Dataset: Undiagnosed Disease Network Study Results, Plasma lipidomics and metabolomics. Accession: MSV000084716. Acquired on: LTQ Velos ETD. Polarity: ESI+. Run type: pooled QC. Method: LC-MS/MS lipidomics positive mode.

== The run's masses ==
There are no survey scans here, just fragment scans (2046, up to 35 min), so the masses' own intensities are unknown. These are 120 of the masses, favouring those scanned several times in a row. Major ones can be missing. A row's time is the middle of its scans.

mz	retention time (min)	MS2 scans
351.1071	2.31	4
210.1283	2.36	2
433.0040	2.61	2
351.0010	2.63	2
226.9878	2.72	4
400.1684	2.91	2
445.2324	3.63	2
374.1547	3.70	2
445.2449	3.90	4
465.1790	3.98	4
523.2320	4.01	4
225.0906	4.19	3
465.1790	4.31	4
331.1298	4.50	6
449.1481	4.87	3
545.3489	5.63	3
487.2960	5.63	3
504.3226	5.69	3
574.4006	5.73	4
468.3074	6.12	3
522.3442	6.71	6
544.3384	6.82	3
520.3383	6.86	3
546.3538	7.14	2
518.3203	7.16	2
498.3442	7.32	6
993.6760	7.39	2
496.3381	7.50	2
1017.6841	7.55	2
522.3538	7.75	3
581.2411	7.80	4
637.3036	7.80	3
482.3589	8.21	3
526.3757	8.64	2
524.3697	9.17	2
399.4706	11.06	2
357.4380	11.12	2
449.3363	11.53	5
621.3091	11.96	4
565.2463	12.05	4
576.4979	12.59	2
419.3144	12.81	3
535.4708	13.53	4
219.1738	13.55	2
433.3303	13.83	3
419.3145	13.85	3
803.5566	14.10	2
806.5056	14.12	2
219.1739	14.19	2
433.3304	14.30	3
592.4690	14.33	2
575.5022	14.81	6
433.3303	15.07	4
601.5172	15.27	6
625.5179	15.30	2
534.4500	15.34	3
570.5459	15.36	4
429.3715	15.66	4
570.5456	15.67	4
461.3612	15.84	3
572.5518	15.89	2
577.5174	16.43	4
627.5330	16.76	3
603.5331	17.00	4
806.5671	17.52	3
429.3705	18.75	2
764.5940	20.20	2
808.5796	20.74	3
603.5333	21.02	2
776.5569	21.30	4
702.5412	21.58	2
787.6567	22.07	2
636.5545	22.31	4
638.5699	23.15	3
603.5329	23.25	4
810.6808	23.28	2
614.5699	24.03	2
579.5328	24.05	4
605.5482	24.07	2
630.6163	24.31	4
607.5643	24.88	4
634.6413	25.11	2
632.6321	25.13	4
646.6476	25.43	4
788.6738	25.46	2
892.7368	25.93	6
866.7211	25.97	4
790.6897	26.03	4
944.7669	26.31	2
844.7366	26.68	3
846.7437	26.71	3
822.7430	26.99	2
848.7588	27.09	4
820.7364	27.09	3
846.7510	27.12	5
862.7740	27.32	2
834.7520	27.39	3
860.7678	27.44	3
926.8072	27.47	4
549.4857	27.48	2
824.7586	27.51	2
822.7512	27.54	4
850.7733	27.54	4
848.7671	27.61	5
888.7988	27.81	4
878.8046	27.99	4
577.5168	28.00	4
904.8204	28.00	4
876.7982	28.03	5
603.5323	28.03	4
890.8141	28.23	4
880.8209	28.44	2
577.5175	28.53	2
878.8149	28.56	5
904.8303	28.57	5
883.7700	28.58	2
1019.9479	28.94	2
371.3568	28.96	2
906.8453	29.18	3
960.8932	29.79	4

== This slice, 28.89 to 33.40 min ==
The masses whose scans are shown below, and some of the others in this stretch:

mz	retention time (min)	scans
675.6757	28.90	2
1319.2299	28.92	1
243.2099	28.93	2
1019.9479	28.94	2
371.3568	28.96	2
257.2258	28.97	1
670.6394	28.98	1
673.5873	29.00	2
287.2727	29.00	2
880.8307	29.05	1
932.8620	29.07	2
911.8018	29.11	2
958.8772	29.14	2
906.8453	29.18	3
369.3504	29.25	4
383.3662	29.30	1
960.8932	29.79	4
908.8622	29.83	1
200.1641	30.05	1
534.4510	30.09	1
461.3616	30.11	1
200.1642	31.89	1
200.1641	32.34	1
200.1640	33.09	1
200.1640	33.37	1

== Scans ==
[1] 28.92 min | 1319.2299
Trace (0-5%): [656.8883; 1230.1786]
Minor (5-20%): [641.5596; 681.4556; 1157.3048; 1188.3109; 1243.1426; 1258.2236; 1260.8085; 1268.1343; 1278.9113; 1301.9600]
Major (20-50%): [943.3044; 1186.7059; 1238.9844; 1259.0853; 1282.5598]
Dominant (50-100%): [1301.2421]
The ion is C90H160NO4+. Another ion of the same compound would help confirm this. Some main peaks are unassigned, so the spectrum may be mixed.

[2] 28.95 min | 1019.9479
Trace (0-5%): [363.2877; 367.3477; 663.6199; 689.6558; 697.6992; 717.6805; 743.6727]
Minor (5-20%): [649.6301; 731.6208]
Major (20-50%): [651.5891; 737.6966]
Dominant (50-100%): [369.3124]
Ion formula probably C72H123O2+. This scan alone may not settle the call.

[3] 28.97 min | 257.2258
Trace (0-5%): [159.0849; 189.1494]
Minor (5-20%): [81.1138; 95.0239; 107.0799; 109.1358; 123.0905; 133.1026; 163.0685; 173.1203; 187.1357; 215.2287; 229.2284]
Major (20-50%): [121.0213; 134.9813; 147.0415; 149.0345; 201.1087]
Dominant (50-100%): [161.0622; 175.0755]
The ion is C19H29+. This scan alone may not settle the call. Some main peaks are unassigned, so the spectrum may be mixed.

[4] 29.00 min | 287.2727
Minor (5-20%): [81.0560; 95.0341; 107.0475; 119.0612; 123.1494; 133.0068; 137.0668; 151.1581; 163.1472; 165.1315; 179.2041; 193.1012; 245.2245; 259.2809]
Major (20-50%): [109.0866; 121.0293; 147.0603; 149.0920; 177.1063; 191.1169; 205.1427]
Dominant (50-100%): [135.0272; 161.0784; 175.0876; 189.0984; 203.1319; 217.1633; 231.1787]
The ion is C21H35+. This scan alone may not settle the call. Some main peaks are unassigned, so the spectrum may be mixed.

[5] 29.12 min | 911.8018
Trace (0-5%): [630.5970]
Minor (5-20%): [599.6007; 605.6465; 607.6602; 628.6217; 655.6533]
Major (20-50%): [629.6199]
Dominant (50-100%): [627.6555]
The ion is C57H108NaO6+. This scan alone may not settle the call.

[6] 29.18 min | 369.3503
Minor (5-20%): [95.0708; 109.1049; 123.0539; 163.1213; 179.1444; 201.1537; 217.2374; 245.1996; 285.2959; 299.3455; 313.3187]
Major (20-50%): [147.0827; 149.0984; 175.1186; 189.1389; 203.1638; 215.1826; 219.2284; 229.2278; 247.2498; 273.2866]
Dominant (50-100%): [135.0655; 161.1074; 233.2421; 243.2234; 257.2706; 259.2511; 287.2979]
The ion is C27H45+. This scan alone may not settle the call. Some main peaks are unassigned, so the spectrum may be mixed.

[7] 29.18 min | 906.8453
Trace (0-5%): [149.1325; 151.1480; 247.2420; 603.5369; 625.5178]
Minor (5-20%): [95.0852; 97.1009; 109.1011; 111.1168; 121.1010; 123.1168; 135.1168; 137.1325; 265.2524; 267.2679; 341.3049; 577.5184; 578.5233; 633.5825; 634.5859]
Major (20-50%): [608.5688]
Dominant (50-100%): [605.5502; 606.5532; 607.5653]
triacylglycerol; TG 54:1; C57H108O6; [M+NH4]+. Sum composition; the individual chains are not resolved.
Peak formulas, by exact mass: 95.0852 = C7H11+; 97.1009 = C7H13+; 109.1011 = C8H13+; 111.1168 = C8H15+; 121.1010 = C9H13+; 123.1168 = C9H15+; 135.1168 = C10H15+; 137.1325 = C10H17+; 247.2420 = C18H31+; 265.2524 = C18H33O+; 267.2679 = C18H35O+; 341.3049 = C21H41O3+; 577.5184 = C37H69O4+; 605.5502 = C39H73O4+; 607.5653 = C39H75O4+; 633.5825 = C41H77O4+

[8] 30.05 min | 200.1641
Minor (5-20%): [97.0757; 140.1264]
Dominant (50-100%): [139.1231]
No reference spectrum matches. Formula: undetermined. Small ions: 139.1231 C8H15N2+.

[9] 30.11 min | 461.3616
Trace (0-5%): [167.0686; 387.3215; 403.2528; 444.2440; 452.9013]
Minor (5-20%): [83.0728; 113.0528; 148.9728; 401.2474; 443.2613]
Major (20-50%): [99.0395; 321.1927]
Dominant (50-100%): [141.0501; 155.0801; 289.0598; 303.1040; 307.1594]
Ion formula probably C29H49O4+. Another ion of the same compound would help confirm this. Some main peaks are unassigned, so the spectrum may be mixed.

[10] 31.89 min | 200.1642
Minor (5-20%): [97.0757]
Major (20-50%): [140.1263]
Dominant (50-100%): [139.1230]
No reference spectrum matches. Formula: undetermined. Small ions: 139.1230 C8H15N2+.

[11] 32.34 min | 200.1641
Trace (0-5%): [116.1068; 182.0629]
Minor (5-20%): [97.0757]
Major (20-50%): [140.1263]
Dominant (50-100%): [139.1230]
Ion formula probably C11H22NO2+. The call may need more than this one scan.

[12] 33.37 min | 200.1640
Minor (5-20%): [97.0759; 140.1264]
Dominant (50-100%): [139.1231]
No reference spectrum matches. Formula: undetermined. Small ions: 139.1231 C8H15N2+.

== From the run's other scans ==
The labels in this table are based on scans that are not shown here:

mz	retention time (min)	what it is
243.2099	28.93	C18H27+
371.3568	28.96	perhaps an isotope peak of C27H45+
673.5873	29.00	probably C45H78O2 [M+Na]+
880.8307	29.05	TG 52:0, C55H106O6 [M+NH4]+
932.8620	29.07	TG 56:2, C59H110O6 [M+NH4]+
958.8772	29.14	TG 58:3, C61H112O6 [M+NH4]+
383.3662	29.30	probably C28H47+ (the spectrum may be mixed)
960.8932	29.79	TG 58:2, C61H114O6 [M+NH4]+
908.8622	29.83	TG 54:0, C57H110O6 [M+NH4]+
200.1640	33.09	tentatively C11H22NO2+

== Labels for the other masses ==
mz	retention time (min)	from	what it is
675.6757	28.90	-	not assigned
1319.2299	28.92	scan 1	probably C90H160NO4+ (the spectrum may be mixed)
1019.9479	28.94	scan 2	tentatively C72H123O2+
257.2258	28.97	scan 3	probably C19H29+ (the spectrum may be mixed)
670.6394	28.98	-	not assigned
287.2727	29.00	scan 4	probably C21H35+ (the spectrum may be mixed)
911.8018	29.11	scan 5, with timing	probably [M+Na]+ of the molecule that gives 906.8453 (TG 54:1)
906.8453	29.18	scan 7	TG 54:1, C57H108O6 [M+NH4]+
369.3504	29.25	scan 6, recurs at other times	probably C27H45+ (the spectrum may be mixed) (perhaps background, or a peak's tail)
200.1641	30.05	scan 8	not assigned
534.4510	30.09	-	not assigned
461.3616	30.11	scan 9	tentatively C29H49O4+ (the spectrum may be mixed)
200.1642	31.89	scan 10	not assigned
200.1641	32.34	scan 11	tentatively C11H22NO2+
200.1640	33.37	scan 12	not assigned

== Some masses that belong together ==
- At 29.18 min, 2 masses probably come from one molecule, TG 54:1 (C57H108O6): 906.8453 [M+NH4]+ and 911.8018 [M+Na]+.